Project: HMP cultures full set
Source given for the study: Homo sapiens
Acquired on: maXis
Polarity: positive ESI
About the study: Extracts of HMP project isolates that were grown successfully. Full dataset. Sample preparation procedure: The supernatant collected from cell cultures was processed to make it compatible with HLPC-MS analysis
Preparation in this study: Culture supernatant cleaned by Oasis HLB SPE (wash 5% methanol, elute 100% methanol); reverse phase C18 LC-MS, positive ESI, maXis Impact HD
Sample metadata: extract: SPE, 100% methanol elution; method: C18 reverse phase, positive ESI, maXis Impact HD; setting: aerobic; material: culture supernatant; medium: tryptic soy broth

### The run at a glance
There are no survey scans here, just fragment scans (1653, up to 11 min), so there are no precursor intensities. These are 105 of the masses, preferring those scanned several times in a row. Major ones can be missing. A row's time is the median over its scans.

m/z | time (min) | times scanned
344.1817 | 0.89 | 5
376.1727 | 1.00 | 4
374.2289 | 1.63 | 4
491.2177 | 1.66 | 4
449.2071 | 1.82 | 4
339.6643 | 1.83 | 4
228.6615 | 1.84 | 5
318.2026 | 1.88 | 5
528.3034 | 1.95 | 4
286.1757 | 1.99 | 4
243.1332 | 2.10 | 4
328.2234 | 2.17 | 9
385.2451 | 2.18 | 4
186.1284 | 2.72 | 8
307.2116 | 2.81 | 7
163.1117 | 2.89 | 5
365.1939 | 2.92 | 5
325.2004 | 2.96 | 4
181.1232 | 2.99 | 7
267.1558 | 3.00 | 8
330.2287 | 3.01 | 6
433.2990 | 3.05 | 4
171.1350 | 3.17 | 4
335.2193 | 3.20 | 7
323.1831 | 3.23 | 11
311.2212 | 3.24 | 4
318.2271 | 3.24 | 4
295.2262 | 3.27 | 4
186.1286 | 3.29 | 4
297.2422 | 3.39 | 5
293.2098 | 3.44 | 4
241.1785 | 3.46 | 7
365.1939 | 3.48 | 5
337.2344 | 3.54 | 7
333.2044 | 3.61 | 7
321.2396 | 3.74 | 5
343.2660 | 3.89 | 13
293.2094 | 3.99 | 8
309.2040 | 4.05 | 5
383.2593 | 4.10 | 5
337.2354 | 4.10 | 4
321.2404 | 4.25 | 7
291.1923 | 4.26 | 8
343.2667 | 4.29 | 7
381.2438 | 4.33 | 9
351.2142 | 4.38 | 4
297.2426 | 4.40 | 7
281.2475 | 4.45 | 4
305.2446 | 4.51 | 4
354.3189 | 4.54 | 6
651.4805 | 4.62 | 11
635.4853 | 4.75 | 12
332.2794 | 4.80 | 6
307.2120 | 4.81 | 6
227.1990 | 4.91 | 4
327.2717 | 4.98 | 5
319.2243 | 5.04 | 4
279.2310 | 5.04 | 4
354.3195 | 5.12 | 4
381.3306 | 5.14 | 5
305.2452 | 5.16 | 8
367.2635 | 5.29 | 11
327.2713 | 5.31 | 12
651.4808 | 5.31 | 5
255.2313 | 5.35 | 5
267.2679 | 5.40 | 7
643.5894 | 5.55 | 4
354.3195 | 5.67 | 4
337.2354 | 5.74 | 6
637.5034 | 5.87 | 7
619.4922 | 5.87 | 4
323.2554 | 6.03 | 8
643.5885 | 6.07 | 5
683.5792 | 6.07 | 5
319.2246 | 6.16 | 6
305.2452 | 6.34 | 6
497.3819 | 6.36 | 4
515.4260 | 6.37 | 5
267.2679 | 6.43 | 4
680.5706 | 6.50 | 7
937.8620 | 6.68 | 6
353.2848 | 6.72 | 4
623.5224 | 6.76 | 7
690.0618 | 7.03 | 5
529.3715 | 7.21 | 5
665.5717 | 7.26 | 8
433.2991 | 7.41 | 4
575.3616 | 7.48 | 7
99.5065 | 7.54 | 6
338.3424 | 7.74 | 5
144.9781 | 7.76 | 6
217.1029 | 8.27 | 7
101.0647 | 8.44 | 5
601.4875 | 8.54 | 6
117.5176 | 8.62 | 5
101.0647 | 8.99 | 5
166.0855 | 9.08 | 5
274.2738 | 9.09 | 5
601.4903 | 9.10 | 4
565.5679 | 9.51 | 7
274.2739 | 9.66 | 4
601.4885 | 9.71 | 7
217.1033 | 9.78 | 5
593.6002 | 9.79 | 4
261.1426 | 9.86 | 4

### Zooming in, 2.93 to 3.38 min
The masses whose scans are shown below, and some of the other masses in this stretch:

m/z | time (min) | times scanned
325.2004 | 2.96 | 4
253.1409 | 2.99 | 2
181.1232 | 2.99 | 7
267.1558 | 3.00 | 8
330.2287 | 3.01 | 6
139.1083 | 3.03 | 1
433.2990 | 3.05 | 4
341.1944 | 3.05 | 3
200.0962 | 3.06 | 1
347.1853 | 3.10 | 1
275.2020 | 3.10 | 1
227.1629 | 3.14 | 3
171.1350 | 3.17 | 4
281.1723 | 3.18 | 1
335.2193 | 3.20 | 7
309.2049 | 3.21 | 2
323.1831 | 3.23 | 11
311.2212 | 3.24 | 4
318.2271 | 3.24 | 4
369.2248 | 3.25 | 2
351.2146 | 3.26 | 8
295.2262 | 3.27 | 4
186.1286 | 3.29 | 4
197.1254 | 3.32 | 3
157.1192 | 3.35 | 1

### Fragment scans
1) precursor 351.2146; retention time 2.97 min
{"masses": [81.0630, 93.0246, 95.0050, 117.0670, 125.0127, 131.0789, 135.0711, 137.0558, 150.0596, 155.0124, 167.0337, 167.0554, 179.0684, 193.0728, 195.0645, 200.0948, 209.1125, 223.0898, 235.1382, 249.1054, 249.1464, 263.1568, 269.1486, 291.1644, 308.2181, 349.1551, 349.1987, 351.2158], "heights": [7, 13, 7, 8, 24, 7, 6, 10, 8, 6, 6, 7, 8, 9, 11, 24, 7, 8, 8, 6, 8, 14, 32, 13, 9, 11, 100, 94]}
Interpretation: Best ion formula, uncertain: C20H31O5+. A better scan would help confirm this.

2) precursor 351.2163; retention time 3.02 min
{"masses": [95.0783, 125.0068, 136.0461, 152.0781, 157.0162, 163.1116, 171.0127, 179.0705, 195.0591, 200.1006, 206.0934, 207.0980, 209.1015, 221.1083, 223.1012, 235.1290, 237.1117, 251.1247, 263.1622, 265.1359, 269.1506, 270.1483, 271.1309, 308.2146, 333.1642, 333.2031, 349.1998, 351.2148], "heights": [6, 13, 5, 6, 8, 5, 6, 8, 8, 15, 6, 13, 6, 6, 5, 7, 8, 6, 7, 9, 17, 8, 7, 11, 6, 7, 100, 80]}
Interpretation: Best ion formula, uncertain: C20H31O5+.

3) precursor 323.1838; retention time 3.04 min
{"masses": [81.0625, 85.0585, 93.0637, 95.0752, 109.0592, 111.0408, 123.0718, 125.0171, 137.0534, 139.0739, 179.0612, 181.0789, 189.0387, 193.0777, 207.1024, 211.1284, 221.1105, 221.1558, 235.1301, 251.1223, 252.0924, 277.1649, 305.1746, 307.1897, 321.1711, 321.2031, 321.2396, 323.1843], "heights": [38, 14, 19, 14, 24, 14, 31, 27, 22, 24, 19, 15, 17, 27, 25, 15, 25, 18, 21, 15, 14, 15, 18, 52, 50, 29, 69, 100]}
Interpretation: Best ion formula, uncertain: C18H27O5+. The call may need more than this one scan. Much of the strong signal is not assigned to this ion.

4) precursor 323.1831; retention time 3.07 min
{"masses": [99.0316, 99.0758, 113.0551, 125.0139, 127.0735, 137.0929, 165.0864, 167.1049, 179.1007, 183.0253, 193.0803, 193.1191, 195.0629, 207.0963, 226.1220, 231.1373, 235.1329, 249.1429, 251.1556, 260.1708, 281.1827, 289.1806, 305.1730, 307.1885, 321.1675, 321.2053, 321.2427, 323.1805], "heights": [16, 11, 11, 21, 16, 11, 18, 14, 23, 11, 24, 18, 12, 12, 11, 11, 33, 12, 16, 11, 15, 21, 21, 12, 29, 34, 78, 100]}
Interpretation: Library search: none. Formula: undetermined. Precursor loses H2O to 305.1730.

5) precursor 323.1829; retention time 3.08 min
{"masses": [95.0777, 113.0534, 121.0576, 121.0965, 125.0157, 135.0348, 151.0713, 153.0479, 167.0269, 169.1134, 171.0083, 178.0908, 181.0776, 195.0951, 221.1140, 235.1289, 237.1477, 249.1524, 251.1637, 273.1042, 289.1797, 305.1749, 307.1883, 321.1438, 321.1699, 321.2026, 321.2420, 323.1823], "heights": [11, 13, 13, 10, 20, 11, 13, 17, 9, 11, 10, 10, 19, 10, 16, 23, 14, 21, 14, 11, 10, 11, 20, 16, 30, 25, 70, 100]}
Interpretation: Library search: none. Formula: undetermined. Low-mass fragments fit 121.0965 C4H13N2O2+.

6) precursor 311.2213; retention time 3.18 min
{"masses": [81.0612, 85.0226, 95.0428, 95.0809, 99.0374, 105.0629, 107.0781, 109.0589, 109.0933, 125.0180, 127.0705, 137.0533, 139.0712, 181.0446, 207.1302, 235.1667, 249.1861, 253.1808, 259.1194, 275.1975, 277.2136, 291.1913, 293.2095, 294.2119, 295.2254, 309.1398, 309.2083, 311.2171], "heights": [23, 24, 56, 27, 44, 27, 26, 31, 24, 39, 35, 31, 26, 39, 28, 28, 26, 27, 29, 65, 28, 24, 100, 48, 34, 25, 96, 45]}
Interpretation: Composition C18H31O4+; not identified further. Much of the strong signal is not assigned to this ion.

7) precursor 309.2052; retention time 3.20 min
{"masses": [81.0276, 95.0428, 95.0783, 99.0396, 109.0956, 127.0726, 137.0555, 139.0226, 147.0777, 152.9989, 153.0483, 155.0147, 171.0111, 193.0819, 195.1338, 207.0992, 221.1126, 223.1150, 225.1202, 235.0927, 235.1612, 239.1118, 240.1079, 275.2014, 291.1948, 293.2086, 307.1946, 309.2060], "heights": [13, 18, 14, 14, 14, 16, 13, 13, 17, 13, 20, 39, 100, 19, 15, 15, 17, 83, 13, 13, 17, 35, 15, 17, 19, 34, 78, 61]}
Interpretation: Best ion formula, uncertain: C18H29O4+. The call may need more than this one scan. Much of the strong signal is not assigned to this ion.

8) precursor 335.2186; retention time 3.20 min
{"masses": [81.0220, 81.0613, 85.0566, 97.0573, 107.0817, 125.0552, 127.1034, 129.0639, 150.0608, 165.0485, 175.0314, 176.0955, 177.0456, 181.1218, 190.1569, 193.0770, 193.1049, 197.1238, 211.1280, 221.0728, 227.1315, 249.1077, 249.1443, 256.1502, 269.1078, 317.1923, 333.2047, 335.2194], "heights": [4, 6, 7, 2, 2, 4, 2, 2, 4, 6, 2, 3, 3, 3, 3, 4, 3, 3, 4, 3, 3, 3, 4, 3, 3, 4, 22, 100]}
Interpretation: Best ion formula, uncertain: C18H32NaO4+.

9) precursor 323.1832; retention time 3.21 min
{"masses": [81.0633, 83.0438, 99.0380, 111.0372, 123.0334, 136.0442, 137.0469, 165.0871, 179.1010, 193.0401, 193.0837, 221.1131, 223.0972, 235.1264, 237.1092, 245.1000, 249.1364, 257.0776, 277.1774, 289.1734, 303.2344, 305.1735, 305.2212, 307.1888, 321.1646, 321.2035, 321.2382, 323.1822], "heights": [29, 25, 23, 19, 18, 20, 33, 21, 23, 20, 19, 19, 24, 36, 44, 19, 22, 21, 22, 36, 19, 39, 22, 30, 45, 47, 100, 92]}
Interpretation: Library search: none. Formula: undetermined. Precursor loses H2O to 305.1735, CH2O2 to 277.1774.

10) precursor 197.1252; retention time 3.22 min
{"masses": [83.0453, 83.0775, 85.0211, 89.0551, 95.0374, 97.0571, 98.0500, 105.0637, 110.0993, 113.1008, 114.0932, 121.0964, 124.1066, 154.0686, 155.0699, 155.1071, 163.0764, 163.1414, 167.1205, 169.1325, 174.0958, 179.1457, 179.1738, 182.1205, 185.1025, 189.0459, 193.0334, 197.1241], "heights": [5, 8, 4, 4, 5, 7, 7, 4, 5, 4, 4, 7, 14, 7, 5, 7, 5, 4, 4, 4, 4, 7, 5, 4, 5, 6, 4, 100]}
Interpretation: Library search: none. Formula: undetermined. Low-mass fragments fit 121.0964 C4H13N2O2+.

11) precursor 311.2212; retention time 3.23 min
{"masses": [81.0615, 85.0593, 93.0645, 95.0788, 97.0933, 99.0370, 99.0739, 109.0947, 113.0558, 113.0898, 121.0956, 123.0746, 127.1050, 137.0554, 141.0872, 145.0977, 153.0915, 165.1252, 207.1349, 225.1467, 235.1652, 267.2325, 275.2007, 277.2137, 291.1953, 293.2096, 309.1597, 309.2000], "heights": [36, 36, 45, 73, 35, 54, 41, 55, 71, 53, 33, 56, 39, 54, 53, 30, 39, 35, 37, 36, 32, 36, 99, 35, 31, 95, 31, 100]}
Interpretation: Best ion formula, uncertain: C18H31O4+. Much of the strong signal is not assigned to this ion.

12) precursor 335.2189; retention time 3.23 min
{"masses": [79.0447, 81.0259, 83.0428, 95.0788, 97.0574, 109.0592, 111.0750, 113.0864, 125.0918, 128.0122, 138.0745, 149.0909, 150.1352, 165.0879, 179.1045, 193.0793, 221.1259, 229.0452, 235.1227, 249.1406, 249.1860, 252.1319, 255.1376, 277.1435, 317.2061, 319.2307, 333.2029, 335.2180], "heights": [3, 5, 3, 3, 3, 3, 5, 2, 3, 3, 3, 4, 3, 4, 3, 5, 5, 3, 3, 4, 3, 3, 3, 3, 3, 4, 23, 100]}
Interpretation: Best ion formula, uncertain: C18H32NaO4+.

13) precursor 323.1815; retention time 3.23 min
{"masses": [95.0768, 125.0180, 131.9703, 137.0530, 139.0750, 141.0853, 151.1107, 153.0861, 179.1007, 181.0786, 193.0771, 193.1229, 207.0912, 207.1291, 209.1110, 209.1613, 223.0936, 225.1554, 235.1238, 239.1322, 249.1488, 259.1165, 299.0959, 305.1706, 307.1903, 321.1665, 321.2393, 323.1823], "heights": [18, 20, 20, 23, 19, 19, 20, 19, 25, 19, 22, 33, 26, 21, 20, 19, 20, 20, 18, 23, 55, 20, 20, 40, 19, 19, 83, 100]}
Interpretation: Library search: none. Formula: undetermined. Precursor loses H2O to 305.1706.

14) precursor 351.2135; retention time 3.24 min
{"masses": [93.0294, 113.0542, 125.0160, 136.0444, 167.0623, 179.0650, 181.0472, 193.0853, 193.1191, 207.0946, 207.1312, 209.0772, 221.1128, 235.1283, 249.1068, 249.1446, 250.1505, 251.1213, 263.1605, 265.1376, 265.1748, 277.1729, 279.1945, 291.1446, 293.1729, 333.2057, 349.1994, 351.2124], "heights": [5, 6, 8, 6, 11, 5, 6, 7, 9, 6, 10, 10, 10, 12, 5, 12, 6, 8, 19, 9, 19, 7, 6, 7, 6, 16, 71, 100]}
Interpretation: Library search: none. Ranked ion formulas (unconfirmed): C18H32NaO5+ 0.13.

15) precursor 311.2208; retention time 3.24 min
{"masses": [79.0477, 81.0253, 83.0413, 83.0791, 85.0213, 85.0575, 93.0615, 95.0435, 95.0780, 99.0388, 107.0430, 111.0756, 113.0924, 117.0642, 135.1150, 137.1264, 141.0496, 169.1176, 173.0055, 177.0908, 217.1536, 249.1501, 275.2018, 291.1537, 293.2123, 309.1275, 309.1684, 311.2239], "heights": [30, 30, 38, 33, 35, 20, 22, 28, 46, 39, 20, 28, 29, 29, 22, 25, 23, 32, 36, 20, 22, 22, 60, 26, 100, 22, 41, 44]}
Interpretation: Best ion formula, uncertain: C18H31O4+. Much of the strong signal is not assigned to this ion.

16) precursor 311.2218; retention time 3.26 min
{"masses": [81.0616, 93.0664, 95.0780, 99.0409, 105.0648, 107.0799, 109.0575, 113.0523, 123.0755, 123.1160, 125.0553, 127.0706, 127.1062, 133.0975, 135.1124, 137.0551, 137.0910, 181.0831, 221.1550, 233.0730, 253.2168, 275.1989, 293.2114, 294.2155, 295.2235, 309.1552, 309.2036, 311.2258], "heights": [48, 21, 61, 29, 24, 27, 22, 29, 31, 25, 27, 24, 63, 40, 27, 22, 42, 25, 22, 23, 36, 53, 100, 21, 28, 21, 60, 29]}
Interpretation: C18H31O4+; most likely C18H30O4 as [M+H]+. No structure assigned. Much of the strong signal is not assigned to this ion.

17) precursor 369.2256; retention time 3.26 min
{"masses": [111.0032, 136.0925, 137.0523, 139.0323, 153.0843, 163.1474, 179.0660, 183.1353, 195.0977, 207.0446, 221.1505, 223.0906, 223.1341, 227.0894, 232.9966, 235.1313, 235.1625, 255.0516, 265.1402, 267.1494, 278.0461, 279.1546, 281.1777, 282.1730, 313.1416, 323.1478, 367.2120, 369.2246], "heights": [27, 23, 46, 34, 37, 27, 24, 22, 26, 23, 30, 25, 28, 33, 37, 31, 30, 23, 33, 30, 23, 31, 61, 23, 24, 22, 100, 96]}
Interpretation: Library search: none. Formula: undetermined. Low-mass fragments fit 163.1474 C12H19+.

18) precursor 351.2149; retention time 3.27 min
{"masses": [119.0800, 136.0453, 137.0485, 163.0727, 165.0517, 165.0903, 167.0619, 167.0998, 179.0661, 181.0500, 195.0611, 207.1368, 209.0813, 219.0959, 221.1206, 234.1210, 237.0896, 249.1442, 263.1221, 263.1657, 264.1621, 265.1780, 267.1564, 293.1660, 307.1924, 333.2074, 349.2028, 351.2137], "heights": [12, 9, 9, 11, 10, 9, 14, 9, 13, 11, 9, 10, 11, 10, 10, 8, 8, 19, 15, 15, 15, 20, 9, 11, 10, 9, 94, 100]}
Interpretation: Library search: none. Formula: undetermined. Low-mass fragments fit 119.0800 C4H11N2O2+.

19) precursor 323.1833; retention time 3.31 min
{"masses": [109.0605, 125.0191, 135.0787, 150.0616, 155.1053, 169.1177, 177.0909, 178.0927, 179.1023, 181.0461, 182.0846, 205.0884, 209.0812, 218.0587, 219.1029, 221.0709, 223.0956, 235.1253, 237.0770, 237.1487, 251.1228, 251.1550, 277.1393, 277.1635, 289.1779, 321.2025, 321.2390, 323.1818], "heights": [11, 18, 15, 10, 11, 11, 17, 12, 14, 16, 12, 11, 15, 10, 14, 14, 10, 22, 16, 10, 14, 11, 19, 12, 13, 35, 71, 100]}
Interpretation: Best ion formula, uncertain: C18H27O5+. The call may need more than this one scan. Much of the strong signal is not assigned to this ion.

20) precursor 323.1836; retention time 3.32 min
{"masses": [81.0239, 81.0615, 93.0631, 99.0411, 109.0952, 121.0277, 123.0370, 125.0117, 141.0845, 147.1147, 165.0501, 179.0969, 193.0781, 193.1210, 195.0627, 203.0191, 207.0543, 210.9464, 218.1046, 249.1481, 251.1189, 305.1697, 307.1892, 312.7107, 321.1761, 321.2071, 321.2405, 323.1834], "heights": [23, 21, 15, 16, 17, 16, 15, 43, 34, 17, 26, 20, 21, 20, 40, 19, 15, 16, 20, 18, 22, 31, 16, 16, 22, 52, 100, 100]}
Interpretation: Best ion formula, uncertain: C18H27O5+. The call may need more than this one scan. Much of the strong signal is not assigned to this ion.

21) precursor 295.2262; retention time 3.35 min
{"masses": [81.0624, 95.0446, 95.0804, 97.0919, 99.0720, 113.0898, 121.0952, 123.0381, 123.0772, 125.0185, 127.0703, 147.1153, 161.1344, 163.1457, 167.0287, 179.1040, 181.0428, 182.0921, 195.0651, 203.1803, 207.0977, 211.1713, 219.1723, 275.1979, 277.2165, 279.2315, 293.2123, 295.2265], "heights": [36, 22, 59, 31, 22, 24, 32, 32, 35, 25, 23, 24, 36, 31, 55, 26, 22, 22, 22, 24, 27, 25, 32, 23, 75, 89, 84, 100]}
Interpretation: Composition C18H31O3+; not identified further. Much of the strong signal is not assigned to this ion.

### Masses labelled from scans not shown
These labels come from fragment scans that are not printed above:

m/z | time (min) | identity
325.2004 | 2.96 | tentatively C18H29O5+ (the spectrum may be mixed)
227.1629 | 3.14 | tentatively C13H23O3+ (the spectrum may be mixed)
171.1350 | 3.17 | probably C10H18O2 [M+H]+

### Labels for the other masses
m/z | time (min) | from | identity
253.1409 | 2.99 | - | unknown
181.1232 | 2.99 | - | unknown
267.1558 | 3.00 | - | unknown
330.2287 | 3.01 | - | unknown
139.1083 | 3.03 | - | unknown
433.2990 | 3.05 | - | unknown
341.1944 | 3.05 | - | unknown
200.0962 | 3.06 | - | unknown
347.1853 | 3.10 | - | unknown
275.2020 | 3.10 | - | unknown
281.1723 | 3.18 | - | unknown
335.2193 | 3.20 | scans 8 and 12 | tentatively C18H32NaO4+
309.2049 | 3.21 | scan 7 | tentatively C18H29O4+ (the spectrum may be mixed)
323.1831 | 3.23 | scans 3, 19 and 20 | tentatively C18H27O5+ (the spectrum may be mixed)
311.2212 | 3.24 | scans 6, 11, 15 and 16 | probably C18H30O4 [M+H]+ (the spectrum may be mixed)
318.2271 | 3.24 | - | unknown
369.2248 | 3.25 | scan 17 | unknown
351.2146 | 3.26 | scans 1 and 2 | tentatively C20H31O5+
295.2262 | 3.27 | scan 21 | probably C18H31O3+ (the spectrum may be mixed)
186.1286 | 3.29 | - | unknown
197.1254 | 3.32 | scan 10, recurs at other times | unknown (perhaps background, or a peak's tail)
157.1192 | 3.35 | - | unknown